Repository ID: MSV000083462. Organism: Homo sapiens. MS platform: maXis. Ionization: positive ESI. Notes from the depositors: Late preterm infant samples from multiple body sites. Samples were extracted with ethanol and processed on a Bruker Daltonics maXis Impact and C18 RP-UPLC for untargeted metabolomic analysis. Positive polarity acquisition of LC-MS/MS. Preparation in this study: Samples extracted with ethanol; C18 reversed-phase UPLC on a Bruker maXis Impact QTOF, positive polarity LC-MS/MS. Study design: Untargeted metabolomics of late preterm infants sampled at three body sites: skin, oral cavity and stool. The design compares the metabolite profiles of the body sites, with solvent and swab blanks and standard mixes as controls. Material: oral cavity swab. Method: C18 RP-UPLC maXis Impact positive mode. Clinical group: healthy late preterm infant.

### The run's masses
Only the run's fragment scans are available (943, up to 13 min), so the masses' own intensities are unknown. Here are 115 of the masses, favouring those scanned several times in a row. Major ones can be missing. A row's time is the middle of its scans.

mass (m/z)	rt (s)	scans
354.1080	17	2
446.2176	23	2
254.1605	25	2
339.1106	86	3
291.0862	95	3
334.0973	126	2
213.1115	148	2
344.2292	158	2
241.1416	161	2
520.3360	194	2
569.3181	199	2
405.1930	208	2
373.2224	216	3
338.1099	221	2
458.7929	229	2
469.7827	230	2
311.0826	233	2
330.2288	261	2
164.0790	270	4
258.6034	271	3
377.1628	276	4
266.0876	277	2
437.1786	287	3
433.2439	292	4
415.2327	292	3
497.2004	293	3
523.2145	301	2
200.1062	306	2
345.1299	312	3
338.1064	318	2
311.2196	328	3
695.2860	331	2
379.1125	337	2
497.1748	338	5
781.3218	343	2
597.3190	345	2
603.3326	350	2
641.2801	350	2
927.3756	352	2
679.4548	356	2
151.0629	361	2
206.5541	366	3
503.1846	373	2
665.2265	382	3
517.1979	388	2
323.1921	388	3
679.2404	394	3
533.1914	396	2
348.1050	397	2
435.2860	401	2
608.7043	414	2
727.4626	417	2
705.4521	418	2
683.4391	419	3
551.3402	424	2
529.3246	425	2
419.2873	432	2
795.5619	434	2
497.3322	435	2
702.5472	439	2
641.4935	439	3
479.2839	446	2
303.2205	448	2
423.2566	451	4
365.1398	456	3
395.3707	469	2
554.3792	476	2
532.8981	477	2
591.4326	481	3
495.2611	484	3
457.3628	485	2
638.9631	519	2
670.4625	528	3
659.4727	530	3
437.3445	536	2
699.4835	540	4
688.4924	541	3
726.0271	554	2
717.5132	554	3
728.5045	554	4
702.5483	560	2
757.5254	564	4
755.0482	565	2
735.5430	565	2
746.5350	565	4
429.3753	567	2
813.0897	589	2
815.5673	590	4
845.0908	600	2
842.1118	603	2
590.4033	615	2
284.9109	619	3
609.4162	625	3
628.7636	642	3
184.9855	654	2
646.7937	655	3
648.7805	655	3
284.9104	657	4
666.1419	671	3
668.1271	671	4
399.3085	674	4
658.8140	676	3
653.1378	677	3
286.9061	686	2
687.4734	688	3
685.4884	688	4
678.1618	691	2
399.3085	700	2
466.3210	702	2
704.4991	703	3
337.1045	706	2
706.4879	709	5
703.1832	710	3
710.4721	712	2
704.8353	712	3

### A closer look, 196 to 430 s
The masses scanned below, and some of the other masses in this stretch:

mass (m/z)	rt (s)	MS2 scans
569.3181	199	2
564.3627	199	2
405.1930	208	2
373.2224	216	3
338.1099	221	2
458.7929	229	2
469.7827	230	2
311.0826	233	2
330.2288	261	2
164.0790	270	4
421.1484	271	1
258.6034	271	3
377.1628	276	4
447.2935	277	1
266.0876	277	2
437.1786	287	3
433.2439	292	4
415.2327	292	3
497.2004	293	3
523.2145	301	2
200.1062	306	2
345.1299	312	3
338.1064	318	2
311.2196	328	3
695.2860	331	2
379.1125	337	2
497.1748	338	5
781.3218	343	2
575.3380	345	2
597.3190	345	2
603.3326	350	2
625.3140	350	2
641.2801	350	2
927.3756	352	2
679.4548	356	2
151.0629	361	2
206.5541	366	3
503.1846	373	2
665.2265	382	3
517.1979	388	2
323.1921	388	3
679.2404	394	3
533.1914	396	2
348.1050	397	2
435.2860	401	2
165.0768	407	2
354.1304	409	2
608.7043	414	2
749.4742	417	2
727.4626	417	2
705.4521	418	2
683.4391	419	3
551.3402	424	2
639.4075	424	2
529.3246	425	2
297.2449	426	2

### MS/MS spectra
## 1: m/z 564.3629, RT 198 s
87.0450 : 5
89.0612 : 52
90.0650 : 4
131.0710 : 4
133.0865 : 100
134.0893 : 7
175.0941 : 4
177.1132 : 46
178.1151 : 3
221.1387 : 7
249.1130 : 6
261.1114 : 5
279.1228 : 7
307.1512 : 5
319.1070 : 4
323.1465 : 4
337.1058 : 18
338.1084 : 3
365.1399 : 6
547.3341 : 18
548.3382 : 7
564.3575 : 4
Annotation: Formula C24H50O13, ion [M+NH4]+. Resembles dodecaethylene glycol (O(CCOCCOCCOCCOCCO)CCOCCOCCOCCOCCOCCOCCO) but not peak for peak; possibly an isomer.
Fragment ions:
  87.0450 C4H7O2+
  89.0612 C4H9O2+
  131.0710 C6H11O3+
  133.0865 C6H13O3+
  177.1132 C8H17O4+
  221.1387 C10H21O5+
  547.3341 C24H51O13+ loss of NH3
  564.3575 precursor

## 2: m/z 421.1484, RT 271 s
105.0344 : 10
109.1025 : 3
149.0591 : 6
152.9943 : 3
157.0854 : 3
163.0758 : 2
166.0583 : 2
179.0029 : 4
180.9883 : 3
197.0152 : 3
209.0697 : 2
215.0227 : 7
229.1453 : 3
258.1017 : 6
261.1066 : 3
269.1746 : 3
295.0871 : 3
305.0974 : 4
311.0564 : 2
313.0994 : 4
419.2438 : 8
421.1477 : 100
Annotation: Ion formula probably C19H26NaO9+. This scan alone may not settle the call.
Fragment ions:
  105.0344 C7H5O+
  109.1025 C8H13+
  163.0758 C10H11O2+
  229.1453 C12H21O4+
  305.0974 C14H18NaO6+
  421.1477 precursor

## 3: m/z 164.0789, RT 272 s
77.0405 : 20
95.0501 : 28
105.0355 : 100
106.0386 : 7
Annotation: The ion is C10H11O2+. The selected precursor is its M+1 isotope peak.

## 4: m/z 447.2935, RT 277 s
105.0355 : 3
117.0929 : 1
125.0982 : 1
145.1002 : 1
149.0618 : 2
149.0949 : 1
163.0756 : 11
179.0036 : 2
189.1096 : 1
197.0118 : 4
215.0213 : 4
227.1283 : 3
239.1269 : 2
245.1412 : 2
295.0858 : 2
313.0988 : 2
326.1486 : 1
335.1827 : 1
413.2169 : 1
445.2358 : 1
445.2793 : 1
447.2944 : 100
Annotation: Small ions: 125.0982 C8H13O+, 117.0929 C6H13O2+.

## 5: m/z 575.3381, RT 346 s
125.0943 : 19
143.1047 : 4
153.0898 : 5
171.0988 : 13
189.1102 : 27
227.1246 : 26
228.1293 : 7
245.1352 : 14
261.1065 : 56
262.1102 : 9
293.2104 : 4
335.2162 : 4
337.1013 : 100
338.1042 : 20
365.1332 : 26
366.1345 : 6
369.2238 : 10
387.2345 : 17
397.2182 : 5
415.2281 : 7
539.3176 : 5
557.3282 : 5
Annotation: Ion formula probably C29H51O11+. Much of the strong signal is not assigned to this ion.

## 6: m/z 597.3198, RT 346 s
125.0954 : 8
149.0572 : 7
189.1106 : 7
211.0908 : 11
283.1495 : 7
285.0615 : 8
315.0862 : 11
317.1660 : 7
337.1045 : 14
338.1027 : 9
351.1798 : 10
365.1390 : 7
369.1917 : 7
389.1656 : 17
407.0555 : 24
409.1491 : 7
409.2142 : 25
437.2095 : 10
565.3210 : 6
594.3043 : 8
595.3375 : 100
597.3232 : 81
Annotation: The ion is C29H50NaO11+. This scan alone may not settle the call. Much of the strong signal is not assigned to this ion.

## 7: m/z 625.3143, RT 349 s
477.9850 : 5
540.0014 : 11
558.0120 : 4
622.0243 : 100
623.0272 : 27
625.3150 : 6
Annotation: Ion formula probably C30H50NaO12+. This scan alone may not settle the call. Much of the strong signal is not assigned to this ion.

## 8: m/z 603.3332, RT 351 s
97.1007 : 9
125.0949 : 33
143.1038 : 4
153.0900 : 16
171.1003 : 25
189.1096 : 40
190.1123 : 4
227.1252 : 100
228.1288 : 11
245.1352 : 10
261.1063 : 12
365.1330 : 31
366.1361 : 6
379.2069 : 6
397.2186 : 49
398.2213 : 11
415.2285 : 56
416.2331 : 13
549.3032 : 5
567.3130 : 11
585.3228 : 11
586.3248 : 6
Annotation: The ion is C30H51O12+. Another ion of the same compound would help confirm this. Much of the strong signal is not assigned to this ion.

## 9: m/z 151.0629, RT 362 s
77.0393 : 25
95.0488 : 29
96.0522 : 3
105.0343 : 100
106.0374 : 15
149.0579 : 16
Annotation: C6H7N4O+; most likely C6H6N4O as [M+H]+. No structure assigned. This scan alone may not settle the call.

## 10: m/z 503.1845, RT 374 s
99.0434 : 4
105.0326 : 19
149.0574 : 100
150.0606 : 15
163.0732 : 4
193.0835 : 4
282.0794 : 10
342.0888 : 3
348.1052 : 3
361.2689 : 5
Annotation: Ion formula probably C26H31O10+. This scan alone may not settle the call. Much of the strong signal is not assigned to this ion.

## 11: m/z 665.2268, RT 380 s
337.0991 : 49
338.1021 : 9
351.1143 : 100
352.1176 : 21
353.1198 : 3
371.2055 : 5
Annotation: Tentative formulas, best first: C28H41O18+ 0.42.

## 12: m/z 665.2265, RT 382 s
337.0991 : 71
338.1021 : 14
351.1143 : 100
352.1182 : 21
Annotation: Tentative formulas, best first: C28H41O18+ 0.39.

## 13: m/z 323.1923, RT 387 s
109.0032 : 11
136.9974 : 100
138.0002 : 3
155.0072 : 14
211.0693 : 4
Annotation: Tentative formulas, best first: C17H27N2O4+ 0.08.

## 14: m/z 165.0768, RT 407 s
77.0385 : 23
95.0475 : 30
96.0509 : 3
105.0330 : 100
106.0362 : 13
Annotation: Tentative formulas, best first: C7H9N4O+ 0.83.

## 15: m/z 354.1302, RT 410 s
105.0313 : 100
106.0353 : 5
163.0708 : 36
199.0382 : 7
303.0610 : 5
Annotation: Ion formula probably C18H21NNaO5+. Another ion of the same compound would help confirm this.
Fragment ions:
  105.0313 C5H6NaO+

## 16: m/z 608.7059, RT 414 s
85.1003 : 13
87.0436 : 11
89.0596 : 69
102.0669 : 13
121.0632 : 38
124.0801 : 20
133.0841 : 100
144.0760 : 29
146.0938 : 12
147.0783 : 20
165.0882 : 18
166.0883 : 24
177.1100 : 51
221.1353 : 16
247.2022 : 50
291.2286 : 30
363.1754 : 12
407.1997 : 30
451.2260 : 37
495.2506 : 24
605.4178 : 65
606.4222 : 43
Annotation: Small ions: 89.0596 C4H9O2+, 87.0436 C4H7O2+, 85.1003 C6H13+. Possible markers: 89.0596 (polyethylene glycol unit).

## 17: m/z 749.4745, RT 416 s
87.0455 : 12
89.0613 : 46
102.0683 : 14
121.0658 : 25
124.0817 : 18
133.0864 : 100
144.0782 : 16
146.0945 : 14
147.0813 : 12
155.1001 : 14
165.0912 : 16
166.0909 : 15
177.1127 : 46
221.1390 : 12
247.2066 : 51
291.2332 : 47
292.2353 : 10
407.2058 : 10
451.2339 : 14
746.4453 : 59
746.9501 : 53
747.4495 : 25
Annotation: Small ions: 89.0613 C4H9O2+, 87.0455 C4H7O2+. Possible markers: 89.0613 (polyethylene glycol unit).

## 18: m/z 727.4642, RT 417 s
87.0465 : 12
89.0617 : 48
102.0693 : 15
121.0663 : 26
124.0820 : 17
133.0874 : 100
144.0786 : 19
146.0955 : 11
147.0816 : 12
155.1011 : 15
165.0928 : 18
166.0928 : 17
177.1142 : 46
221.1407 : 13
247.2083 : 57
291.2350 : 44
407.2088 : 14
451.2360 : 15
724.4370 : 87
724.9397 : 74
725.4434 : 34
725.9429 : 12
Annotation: Small ions: 89.0617 C4H9O2+. Possible markers: 89.0617 (polyethylene glycol unit).

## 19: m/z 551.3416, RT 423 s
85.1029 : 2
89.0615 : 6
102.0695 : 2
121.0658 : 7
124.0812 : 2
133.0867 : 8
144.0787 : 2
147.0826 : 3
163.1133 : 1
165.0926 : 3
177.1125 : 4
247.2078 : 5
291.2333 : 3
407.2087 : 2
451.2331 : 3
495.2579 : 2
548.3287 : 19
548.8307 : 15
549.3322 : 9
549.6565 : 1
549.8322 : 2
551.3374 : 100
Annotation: Small ions: 89.0615 C4H9O2+, 85.1029 C6H13+. Possible markers: 89.0615 (polyethylene glycol unit).

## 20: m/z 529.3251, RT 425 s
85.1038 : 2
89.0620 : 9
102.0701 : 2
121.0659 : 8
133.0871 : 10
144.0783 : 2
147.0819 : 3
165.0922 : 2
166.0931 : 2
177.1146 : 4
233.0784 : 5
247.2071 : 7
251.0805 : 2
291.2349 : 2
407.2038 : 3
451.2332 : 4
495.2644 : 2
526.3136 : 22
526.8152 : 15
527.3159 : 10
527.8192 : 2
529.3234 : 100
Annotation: The ion is C26H51NaO7P+. Another ion of the same compound would help confirm this.

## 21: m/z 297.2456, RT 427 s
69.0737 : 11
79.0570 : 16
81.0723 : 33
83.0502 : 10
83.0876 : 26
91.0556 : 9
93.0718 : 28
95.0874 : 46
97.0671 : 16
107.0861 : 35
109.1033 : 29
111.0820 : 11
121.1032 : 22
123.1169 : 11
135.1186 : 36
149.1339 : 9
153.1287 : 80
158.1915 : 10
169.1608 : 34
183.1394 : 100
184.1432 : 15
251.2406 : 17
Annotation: The ion is C18H33O3+.
Fragment ions:
  83.0502 C5H7O+
  83.0876 C6H11+
  91.0556 C7H7+
  93.0718 C7H9+
  95.0874 C7H11+
  107.0861 C8H11+
  111.0820 C7H11O+
  121.1032 C9H13+
  123.1169 C9H15+
  135.1186 C10H15+
  149.1339 C11H17+
  153.1287 C10H17O+
  169.1608 C11H21O+
  183.1394 C11H19O2+

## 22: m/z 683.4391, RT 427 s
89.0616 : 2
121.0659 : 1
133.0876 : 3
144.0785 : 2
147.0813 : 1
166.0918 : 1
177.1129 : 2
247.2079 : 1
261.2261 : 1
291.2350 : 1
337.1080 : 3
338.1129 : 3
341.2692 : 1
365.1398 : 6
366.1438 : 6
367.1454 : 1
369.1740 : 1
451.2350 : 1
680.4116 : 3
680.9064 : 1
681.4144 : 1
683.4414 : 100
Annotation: Tentatively CCCCCCCCCc1ccc(OCCOCCOCCOCCOCCOCCOCCOCCOCCOCCO)cc1 (C35H64O11, [M+Na]+).
Ranked candidates for C35H64O11 [M+Na]+:
  CCCCCCCCCc1ccc(OCCOCCOCCOCCOCCOCCOCCOCCOCCOCCO)cc1 59%
  other 41%
Fragment ions:
  89.0616 C4H9O2+
  121.0659 C8H9O+
  133.0876 C6H13O3+
  147.0813 C10H11O+
  177.1129 C8H17O4+
  247.2079 C17H27O+
  291.2350 C19H31O2+
  451.2350 C22H36NaO8+
  683.4414 precursor

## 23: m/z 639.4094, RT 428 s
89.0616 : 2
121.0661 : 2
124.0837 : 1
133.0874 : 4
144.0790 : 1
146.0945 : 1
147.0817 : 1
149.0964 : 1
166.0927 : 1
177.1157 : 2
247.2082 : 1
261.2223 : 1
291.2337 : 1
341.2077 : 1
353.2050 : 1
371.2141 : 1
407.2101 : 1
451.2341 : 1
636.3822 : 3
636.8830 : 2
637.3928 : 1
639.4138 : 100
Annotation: [M+Na]+ of C33H60O10, probably Nonoxynol-9, CCCCCCCCCc1ccc(OCCOCCOCCOCCOCCOCCOCCOCCOCCO)cc1.
Ranked candidates for C33H60O10 [M+Na]+:
  Nonoxynol-9, CCCCCCCCCc1ccc(OCCOCCOCCOCCOCCOCCOCCOCCOCCO)cc1 76%
  other 24%
Fragment ions:
  89.0616 C4H9O2+
  121.0661 C8H9O+
  133.0874 C6H13O3+
  147.0817 C10H11O+
  149.0964 C10H13O+
  247.2082 C17H27O+
  291.2337 C19H31O2+
  451.2341 C22H36NaO8+
  639.4138 precursor

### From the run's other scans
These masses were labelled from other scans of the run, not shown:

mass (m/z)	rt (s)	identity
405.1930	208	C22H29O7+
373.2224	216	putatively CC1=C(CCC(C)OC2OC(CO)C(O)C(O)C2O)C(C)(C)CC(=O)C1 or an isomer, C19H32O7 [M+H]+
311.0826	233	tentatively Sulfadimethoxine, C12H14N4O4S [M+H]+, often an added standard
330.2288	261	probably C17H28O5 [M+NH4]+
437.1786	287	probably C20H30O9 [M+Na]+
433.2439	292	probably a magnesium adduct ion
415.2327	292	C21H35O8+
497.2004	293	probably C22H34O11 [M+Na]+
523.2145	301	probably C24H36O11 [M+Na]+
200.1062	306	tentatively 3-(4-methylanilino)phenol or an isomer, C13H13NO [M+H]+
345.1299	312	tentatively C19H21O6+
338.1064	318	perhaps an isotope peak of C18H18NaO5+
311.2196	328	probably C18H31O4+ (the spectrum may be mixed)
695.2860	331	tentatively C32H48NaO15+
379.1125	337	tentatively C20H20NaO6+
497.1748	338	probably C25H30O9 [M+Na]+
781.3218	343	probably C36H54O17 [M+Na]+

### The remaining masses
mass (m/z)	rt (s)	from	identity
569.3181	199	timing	probably [M+Na]+ of the molecule that gives 564.3627 (tentatively dodecaethylene glycol or an isomer), usually a lab contaminant
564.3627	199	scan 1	tentatively dodecaethylene glycol or an isomer, C24H50O13 [M+NH4]+, usually a lab contaminant
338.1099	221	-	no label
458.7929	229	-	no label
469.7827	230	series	likely a PEG-type polymer or detergent, one of a series 44.026 Da apart in neutral mass
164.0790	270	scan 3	perhaps an isotope peak of C10H11O2+
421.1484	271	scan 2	tentatively C19H26NaO9+
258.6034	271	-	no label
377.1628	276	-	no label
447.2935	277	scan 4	no label
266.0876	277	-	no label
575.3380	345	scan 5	tentatively C29H51O11+ (the spectrum may be mixed)
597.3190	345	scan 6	probably C29H50NaO11+ (the spectrum may be mixed)
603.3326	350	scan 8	probably C30H51O12+ (the spectrum may be mixed)
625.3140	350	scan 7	tentatively C30H50NaO12+ (the spectrum may be mixed)
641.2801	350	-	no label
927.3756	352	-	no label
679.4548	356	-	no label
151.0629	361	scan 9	probably C6H6N4O [M+H]+
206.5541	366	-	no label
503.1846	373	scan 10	tentatively C26H31O10+ (the spectrum may be mixed)
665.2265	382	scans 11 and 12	no label
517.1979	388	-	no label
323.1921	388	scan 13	no label
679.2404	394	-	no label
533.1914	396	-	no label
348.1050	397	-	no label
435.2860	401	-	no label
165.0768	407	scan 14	no label
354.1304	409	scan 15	tentatively C18H21NNaO5+
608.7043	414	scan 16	no label
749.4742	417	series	likely a PEG-type polymer or detergent, one of a series 44.026 Da apart in neutral mass
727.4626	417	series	likely a PEG-type polymer or detergent, one of a series 44.026 Da apart in neutral mass
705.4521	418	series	likely a PEG-type polymer or detergent, one of a series 44.026 Da apart in neutral mass
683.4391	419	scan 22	tentatively CCCCCCCCCc1ccc(OCCOCCOCCOCCOCCOCCOCCOCCOCCOCCO)cc1, C35H64O11 [M+Na]+, usually a lab contaminant
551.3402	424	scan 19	no label
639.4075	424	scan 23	likely Nonoxynol-9, C33H60O10 [M+Na]+, usually a lab contaminant
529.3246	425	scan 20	probably C26H51NaO7P+
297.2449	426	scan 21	C18H33O3+

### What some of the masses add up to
- At 199 s, 2 masses probably come from one molecule, tentatively dodecaethylene glycol or an isomer (C24H50O13), usually a lab contaminant: 564.3627 [M+NH4]+ and 569.3181 [M+Na]+.